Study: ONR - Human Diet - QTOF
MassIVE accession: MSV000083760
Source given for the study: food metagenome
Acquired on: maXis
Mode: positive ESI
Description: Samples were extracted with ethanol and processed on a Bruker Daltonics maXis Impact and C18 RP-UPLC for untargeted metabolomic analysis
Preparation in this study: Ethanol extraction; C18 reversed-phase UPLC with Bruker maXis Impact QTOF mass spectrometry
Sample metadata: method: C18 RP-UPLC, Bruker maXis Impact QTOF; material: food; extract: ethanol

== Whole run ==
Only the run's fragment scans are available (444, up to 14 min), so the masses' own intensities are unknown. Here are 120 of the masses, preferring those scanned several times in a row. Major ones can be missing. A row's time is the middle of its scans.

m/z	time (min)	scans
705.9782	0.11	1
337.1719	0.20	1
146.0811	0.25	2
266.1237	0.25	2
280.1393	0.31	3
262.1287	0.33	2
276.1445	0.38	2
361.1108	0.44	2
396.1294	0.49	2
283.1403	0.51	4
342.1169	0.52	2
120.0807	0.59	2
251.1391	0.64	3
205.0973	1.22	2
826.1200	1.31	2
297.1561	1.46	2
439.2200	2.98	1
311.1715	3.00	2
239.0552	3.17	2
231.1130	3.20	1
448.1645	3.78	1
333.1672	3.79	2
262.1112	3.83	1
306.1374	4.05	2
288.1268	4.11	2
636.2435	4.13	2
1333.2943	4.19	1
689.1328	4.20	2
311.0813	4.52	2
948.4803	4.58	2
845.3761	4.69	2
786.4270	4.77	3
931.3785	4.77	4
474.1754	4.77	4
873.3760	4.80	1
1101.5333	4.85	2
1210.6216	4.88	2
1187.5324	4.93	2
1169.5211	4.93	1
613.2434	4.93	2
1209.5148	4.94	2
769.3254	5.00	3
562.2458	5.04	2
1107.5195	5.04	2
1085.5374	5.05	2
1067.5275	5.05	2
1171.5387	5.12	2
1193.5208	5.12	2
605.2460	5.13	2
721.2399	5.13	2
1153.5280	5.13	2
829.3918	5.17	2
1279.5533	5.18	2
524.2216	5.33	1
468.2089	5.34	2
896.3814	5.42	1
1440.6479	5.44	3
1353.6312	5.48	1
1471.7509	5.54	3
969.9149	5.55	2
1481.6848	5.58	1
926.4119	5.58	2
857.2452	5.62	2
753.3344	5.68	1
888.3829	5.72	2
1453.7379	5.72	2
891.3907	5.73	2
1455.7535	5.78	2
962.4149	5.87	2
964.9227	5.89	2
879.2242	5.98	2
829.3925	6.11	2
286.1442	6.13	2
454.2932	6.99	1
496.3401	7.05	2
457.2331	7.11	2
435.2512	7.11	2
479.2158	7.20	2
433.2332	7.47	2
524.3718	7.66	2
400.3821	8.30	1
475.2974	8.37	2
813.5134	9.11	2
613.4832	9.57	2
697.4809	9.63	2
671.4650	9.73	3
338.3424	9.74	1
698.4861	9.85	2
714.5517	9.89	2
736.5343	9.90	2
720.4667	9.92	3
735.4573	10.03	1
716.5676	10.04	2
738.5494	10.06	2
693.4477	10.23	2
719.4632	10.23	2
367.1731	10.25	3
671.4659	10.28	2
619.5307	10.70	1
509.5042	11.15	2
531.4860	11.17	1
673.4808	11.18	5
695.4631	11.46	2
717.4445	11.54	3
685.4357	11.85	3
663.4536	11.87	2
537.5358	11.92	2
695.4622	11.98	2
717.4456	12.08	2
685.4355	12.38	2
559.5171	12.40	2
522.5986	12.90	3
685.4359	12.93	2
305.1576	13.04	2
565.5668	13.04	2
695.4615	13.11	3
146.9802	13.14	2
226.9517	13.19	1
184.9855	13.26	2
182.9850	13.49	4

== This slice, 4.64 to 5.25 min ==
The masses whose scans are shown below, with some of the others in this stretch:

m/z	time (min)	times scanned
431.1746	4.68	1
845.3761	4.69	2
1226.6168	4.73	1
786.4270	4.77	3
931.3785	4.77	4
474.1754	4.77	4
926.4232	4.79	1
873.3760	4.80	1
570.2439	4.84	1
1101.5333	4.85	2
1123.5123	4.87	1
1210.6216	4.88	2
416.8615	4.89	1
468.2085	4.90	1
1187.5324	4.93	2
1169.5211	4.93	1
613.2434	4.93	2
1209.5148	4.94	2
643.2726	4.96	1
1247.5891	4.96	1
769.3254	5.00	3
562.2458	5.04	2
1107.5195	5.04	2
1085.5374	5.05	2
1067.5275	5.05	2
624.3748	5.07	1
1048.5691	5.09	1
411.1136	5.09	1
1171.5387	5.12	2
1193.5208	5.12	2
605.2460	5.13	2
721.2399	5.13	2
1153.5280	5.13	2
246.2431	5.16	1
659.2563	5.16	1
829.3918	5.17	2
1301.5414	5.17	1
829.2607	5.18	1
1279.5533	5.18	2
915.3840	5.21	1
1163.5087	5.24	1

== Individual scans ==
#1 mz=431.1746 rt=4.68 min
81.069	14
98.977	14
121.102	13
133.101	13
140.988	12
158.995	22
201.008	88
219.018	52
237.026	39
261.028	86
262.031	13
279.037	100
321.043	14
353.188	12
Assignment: Fragments with one fitting formula: 133.101 C10H13+. No confident formula. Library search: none.

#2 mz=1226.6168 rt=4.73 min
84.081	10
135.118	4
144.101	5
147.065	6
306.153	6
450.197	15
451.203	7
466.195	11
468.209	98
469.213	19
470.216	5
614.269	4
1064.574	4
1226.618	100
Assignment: Ion formula probably C57H96NO27+. This ion alone may not settle the call. Confidence 0.85.
Peaks: 147.065 = C6H11O4+; 450.197 = C19H32NO11+; 468.209 = C19H34NO12+; 1226.618 = C57H96NO27+ (precursor)

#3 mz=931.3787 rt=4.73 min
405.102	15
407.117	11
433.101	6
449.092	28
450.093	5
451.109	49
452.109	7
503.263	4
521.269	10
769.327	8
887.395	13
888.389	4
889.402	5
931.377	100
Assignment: Ion formula probably C41H64NaO22+. Confidence 0.69.
Peaks: 405.102 = C16H21O12+; 931.377 = C41H64NaO22+ (precursor)

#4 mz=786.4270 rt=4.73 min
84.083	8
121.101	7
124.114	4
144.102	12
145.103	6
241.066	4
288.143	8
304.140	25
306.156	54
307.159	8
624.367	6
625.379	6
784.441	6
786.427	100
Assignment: Fragments with one fitting formula: 144.102 C7H14NO2+, 121.101 C9H13+. No confident formula. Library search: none.

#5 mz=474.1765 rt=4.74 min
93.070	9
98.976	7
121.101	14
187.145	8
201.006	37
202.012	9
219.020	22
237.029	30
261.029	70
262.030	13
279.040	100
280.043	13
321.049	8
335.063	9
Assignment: Fragments with one fitting formula: 121.101 C9H13+, 93.070 C7H9+. No confident formula. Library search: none.

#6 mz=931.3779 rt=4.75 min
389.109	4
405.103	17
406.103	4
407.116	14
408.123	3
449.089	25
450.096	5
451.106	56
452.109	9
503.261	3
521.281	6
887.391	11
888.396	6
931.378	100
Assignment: Ion formula probably C41H64NaO22+. Confidence 0.69.
Peaks: 405.103 = C16H21O12+; 407.116 = C14H24NaO12+; 449.089 = C15H22NaO14+; 451.106 = C15H24NaO14+; 503.261 = C26H40NaO8+; 521.281 = C21H45O14+; 887.391 = C40H64NaO20+; 931.378 = C41H64NaO22+ (precursor)

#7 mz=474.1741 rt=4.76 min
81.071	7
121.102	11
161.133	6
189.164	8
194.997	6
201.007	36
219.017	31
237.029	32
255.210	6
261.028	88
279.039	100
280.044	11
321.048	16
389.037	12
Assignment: Fragments with one fitting formula: 161.133 C12H17+, 121.102 C9H13+. No confident formula. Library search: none.

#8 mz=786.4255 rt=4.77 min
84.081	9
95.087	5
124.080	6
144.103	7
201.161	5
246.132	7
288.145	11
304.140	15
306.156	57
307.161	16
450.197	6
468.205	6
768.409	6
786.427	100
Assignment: Fragments with one fitting formula: 84.081 C5H10N+. Often a marker: 84.081 (lysine or pipecolate immonium); isomers are possible. No confident formula. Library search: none.

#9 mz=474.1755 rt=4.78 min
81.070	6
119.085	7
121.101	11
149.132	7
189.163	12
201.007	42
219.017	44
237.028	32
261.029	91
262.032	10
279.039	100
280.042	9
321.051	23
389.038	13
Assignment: Fragments with one fitting formula: 149.132 C11H17+, 121.101 C9H13+, 119.085 C9H11+, 81.070 C6H9+. No confident formula. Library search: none.

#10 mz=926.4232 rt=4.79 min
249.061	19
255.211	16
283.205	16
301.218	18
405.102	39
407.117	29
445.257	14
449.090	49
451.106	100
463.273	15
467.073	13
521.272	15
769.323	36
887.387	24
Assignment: Ion formula probably C41H68NO22+. Confidence 0.54.
Peaks: 249.061 = C9H13O8+; 255.211 = C19H27+; 283.205 = C20H27O+; 405.102 = C16H21O12+; 407.117 = C16H23O12+; 445.257 = C26H37O6+; 449.090 = C27H15NO6+•; 451.106 = C17H23O14+; 463.273 = C29H37NO4+•

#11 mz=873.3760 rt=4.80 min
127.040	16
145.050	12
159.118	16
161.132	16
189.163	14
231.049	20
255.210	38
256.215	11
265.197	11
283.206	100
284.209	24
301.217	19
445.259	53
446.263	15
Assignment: Ion formula probably C41H61O20+. Confidence 0.54.
Peaks: 145.050 = C6H9O4+; 161.132 = C12H17+; 189.163 = C14H21+; 231.049 = C9H11O7+; 255.210 = C19H27+; 283.206 = C20H27O+; 301.217 = C20H29O2+; 445.259 = C26H37O6+

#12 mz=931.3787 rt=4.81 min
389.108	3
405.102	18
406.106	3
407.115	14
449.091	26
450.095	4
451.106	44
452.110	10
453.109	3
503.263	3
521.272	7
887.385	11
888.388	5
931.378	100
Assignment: Ion formula probably C41H64NaO22+. Confidence 0.69.
Peaks: 389.108 = C16H21O11+; 405.102 = C16H21O12+; 407.115 = C14H24NaO12+; 451.106 = C15H24NaO14+; 521.272 = C26H42NaO9+; 887.385 = C40H64NaO20+; 931.378 = C41H64NaO22+ (precursor)

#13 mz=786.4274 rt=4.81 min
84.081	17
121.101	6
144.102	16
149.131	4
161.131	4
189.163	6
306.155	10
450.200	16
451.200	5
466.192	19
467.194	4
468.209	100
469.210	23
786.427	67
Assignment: Fragments with one fitting formula: 144.102 C7H14NO2+, 121.101 C9H13+, 84.081 C5H10N+. Often a marker: 84.081 (lysine or pipecolate immonium); isomers are possible. No confident formula. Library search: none.

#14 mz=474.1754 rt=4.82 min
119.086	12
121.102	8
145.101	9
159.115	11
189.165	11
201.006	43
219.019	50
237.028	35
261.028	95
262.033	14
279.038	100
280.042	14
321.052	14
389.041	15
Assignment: Fragments with one fitting formula: 145.101 C11H13+, 119.086 C9H11+. No confident formula. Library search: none.

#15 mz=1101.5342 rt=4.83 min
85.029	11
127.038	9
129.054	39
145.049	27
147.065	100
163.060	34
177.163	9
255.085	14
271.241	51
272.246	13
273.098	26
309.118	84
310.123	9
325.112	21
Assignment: C50H85O26+; most likely C50H84O26 as [M+H]+. No structure assigned. Confidence 0.98. Likely class: Prenol lipids.
Ranked candidates for C50H84O26 [M+H]+: C=CC(C)(CCC=C(C)CCC=C(C)CCC=C(C)COC1OC(COC2OC(C)C(O)C(O)C2O)C(O)C(O)C1OC1OC(CO)C(O)C(O)C1O)OC1OC(CO)C(O)C(O)C1OC1OC(CO)C(O)C(O)C1O: 20%; Capsianoside III, C=CC(C)(CCC=C(C)CCC=C(C)CCC=C(C)COC1OC(CO)C(O)C(O)C1OC1OC(COC2OC(C)C(O)C(O)C2O)C(O)C(O)C1O)OC1OC(CO)C(O)C(O)C1OC1OC(CO)C(O)C(O)C1O: 17%; C=CC(C)(CCC=C(C)CCC=C(C)CCC=C(C)COC1OC(COC2OC(C)C(O)C(O)C2O)C(O)C(O)C1OC1OC(CO)C(O)C(O)C1O)OC1OC(CO)C(OC2OC(CO)C(O)C(O)C2O)C(O)C1O: 5%; C=CC(C)(CCC=C(C)CCC=C(C)C(O)CC=C(C)COC1OC(COC2OC(C)C(O)C(O)C2O)C(OC2OC(C)C(O)C(O)C2O)C(O)C1O)OC1OC(CO)C(O)C(O)C1OC1OC(CO)C(O)C(O)C1O: 4%; not listed: 54%
Peaks: 85.029 = C4H5O2+; 127.038 = C6H7O3+; 129.054 = C6H9O3+; 145.049 = C6H9O4+; 147.065 = C6H11O4+; 163.060 = C6H11O5+; 177.163 = C13H21+; 255.085 = C12H15O6+; 271.241 = C20H31+; 273.098 = C12H17O7+; 309.118 = C12H21O9+; 325.112 = C12H21O10+

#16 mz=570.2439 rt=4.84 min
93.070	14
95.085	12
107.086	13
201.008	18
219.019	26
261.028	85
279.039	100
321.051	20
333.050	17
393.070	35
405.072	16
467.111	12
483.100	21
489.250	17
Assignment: Fragments with one fitting formula: 95.085 C7H11+, 93.070 C7H9+. No confident formula. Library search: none.

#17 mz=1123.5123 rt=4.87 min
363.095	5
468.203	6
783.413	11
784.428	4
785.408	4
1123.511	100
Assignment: Appears at about the same time as scan 15, and together they fit one molecule, C50H84O26, as [M+H]+ there and [M+Na]+ here. [M+Na]+ of C50H84O26; a weak lead is C=CC(C)(CCC=C(C)CCC=C(C)CCC=C(C)COC1OC(COC2OC(C)C(O)C(O)C2O)C(O)C(O)C1OC1OC(CO)C(O)C(O)C1O)OC1OC(CO)C(OC2OC(CO)C(O)C(O)C2O)C(O)C1O or something close to it. Confidence 0.52. Likely class: Prenol lipids. This ion alone may not settle the call.
Peaks: 783.413 = C38H64NaO15+; 1123.511 = C50H84NaO26+ (precursor)

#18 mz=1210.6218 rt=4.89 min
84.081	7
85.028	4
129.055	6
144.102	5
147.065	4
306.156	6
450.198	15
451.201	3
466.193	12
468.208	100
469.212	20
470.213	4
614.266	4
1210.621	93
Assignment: Ion formula probably C57H96NO26+. Confidence 0.54.
Peaks: 84.081 = C5H10N+; 129.055 = C6H9O3+; 144.102 = C7H14NO2+; 147.065 = C6H11O4+; 306.156 = C13H24NO7+; 450.198 = C19H32NO11+; 466.193 = C19H32NO12+; 468.208 = C19H34NO12+; 1210.621 = C57H96NO26+ (precursor)

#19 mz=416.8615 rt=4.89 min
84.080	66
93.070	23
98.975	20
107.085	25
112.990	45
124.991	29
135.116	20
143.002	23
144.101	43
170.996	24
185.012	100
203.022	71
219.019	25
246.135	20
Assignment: Fragments with one fitting formula: 135.116 C10H15+, 107.085 C8H11+, 93.070 C7H9+, 84.080 C5H10N+. Often a marker: 84.080 (lysine or pipecolate immonium); isomers are possible. No confident formula. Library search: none.

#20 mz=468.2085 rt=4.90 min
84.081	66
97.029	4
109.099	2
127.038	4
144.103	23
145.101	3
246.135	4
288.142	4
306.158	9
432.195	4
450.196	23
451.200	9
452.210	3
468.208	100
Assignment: Precursor loses H2O to 450.196, C12H20O10 to 144.103. Fragments with one fitting formula: 145.101 C11H13+, 97.029 C5H5O2+, 84.081 C5H10N+. Often a marker: 84.081 (lysine or pipecolate immonium); isomers are possible. No confident formula. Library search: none.

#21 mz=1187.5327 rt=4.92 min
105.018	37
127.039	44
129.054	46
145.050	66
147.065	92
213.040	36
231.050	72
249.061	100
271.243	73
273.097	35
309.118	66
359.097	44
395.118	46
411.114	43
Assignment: Ion formula probably C53H87O29+. This ion alone may not settle the call. Confidence 0.68.
Peaks: 105.018 = C3H5O4+; 127.039 = C6H7O3+; 129.054 = C6H9O3+; 145.050 = C6H9O4+; 147.065 = C6H11O4+; 213.040 = C9H9O6+; 231.050 = C9H11O7+; 249.061 = C9H13O8+; 271.243 = C20H31+; 273.097 = C12H17O7+; 309.118 = C12H21O9+; 359.097 = C15H19O10+; 395.118 = C15H23O12+; 411.114 = C15H23O13+

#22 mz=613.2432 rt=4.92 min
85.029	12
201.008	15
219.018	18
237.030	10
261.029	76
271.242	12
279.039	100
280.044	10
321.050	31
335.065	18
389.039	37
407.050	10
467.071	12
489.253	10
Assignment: Fragments with one fitting formula: 85.029 C4H5O2+. No confident formula. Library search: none.

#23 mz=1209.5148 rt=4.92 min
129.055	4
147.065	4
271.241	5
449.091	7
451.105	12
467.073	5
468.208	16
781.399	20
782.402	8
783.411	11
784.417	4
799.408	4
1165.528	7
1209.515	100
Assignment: Fragments with one fitting formula: 147.065 C6H11O4+, 129.055 C6H9O3+. No confident formula. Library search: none.

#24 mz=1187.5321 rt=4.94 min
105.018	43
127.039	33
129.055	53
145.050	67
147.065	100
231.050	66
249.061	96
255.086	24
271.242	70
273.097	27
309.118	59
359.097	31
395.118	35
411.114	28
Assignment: Ion formula probably C53H87O29+. This ion alone may not settle the call. Confidence 0.66.
Peaks: 105.018 = C3H5O4+; 127.039 = C6H7O3+; 129.055 = C6H9O3+; 145.050 = C6H9O4+; 147.065 = C6H11O4+; 231.050 = C9H11O7+; 249.061 = C9H13O8+; 255.086 = C12H15O6+; 271.242 = C20H31+; 273.097 = C12H17O7+; 309.118 = C12H21O9+; 359.097 = C15H19O10+; 395.118 = C15H23O12+; 411.114 = C15H23O13+

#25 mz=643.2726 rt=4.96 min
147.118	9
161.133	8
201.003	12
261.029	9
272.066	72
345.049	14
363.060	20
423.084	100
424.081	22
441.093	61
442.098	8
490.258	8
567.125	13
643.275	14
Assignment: No confident formula. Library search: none.

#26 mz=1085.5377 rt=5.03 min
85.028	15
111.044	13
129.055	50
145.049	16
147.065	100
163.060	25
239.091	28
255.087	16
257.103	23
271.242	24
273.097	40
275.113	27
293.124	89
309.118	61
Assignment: Level 2: Capsianoside ii | C50H84O25 | [M+H]+ | C=CC(C)(CCC=C(C)CCC=C(C)CCC=C(C)COC1OC(C)C(O)C(OC2OC(COC3OC(C)C(O)C(O)C3O)C(O)C(O)C2O)C1O)OC1OC(CO)C(O)C(O)C1OC1OC(CO)C(O)C(O)C1O No standard was run, so an isomer is possible. Compound class: Lipids and lipid-like molecules / Prenol lipids.
Peaks: 85.028 = C4H5O2+; 111.044 = C6H7O2+; 129.055 = C6H9O3+; 145.049 = C6H9O4+; 147.065 = C6H11O4+; 163.060 = C6H11O5+; 239.091 = C12H15O5+; 255.087 = C12H15O6+; 257.103 = C12H17O6+; 271.242 = C20H31+; 273.097 = C12H17O7+; 275.113 = C12H19O7+; 293.124 = C12H21O8+; 309.118 = C12H21O9+

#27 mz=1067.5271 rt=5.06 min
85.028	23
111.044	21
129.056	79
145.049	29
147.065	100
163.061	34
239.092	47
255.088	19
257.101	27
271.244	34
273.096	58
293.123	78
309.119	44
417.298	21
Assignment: Appears at about the same time as scan 26, and the two masses fit one molecule, C50H84O25, as [M+H]+ there and [M+H-H2O]+ here. [M+H-H2O]+ of C50H84O25; probably Capsianoside ii, C=CC(C)(CCC=C(C)CCC=C(C)CCC=C(C)COC1OC(C)C(O)C(OC2OC(COC3OC(C)C(O)C(O)C3O)C(O)C(O)C2O)C1O)OC1OC(CO)C(O)C(O)C1OC1OC(CO)C(O)C(O)C1O or a near isomer. Confidence 0.82. Likely class: Prenol lipids.
Peaks: 85.028 = C4H5O2+; 111.044 = C6H7O2+; 145.049 = C6H9O4+; 147.065 = C6H11O4+; 239.092 = C12H15O5+; 257.101 = C12H17O6+; 273.096 = C12H17O7+; 293.123 = C12H21O8+; 309.119 = C12H21O9+

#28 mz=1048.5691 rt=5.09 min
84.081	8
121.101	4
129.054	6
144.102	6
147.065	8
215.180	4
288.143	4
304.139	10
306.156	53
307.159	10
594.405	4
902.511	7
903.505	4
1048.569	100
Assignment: Ion formula probably C51H86NO21+.

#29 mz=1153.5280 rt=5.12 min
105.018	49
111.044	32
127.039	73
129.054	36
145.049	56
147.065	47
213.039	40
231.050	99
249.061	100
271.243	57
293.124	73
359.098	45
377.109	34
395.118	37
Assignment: Ion formula probably C53H85O27+. Confidence 0.88. Likely class: Prenol lipids.
Peaks: 105.018 = C3H5O4+; 111.044 = C6H7O2+; 127.039 = C6H7O3+; 129.054 = C6H9O3+; 145.049 = C6H9O4+; 147.065 = C6H11O4+; 213.039 = C9H9O6+; 231.050 = C9H11O7+; 249.061 = C9H13O8+; 271.243 = C20H31+; 293.124 = C12H21O8+; 359.098 = C15H19O10+; 377.109 = C15H21O11+; 395.118 = C15H23O12+

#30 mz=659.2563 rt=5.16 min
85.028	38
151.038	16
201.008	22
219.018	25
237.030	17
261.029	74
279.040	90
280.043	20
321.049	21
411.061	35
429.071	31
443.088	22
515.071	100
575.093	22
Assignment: Fragments with one fitting formula: 85.028 C4H5O2+. No confident formula. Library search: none.

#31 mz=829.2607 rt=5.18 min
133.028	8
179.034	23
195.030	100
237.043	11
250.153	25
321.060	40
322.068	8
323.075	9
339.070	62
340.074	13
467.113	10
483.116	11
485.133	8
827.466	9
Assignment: No confident formula. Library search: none.

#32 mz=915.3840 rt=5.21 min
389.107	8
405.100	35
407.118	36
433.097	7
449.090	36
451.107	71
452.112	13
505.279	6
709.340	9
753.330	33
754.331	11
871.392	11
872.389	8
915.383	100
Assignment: Precursor loses CO2 to 871.392, C6H10O5 to 753.330. No confident formula. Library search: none.

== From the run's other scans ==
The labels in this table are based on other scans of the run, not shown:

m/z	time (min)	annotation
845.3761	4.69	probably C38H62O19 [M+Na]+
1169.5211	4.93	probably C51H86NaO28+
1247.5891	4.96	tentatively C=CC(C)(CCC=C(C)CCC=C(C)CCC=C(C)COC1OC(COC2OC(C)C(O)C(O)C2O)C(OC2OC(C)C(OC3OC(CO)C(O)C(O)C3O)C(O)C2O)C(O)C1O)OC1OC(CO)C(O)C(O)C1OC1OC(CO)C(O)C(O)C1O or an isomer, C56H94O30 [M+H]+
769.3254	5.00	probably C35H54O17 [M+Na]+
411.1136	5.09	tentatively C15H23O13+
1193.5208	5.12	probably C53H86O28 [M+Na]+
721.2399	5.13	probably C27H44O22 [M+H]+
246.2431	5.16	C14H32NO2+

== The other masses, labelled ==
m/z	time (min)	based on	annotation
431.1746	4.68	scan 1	unknown
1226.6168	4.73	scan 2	tentatively C57H96NO27+
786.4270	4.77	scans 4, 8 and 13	unknown
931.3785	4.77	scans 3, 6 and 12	tentatively C41H64NaO22+
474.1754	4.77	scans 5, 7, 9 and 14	unknown
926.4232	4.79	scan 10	tentatively C41H68NO22+
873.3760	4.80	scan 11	tentatively C41H61O20+
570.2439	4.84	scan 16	unknown
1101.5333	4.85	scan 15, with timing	probably [M+H]+ of the molecule that gives 1123.5123 (C50H84O26)
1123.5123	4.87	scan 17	tentatively C=CC(C)(CCC=C(C)CCC=C(C)CCC=C(C)COC1OC(COC2OC(C)C(O)C(O)C2O)C(O)C(O)C1OC1OC(CO)C(O)C(O)C1O)OC1OC(CO)C(OC2OC(CO)C(O)C(O)C2O)C(O)C1O or an isomer, C50H84O26 [M+Na]+
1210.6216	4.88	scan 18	tentatively C57H96NO26+
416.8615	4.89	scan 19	unknown
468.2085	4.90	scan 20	unknown
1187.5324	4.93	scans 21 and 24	tentatively C53H87O29+
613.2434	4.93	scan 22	unknown
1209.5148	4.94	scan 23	unknown
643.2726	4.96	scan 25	unknown
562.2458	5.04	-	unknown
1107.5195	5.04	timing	probably [M+Na]+ of the molecule that gives 1085.5374 (putatively Capsianoside ii or an isomer)
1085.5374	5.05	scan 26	putatively Capsianoside ii or an isomer, C50H84O25 [M+H]+
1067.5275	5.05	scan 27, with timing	probably [M+H-H2O]+ of the molecule that gives 1085.5374 (putatively Capsianoside ii or an isomer)
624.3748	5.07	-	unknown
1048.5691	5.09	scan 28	tentatively C51H86NO21+
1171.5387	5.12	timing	probably [M+H]+ of the molecule that gives 1193.5208 (C53H86O28)
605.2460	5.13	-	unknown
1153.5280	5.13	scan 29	tentatively C53H85O27+
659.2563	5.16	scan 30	unknown
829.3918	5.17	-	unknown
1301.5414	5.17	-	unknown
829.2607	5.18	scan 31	unknown
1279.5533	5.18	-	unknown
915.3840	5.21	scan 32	unknown
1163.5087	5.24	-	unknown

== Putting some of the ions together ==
- At 4.87 min, 2 masses probably come from one molecule, tentatively C=CC(C)(CCC=C(C)CCC=C(C)CCC=C(C)COC1OC(COC2OC(C)C(O)C(O)C2O)C(O)C(O)C1OC1OC(CO)C(O)C(O)C1O)OC1OC(CO)C(OC2OC(CO)C(O)C(O)C2O)C(O)C1O or an isomer (C50H84O26): 1123.5123 [M+Na]+ and 1101.5333 [M+H]+.
- At 5.05 min, 3 masses probably come from one molecule, putatively Capsianoside ii or an isomer (C50H84O25): 1085.5374 [M+H]+, 1107.5195 [M+Na]+ and 1067.5275 [M+H-H2O]+.
- At 5.12 min, 2 masses probably come from one molecule, C53H86O28: 1193.5208 [M+Na]+ and 1171.5387 [M+H]+.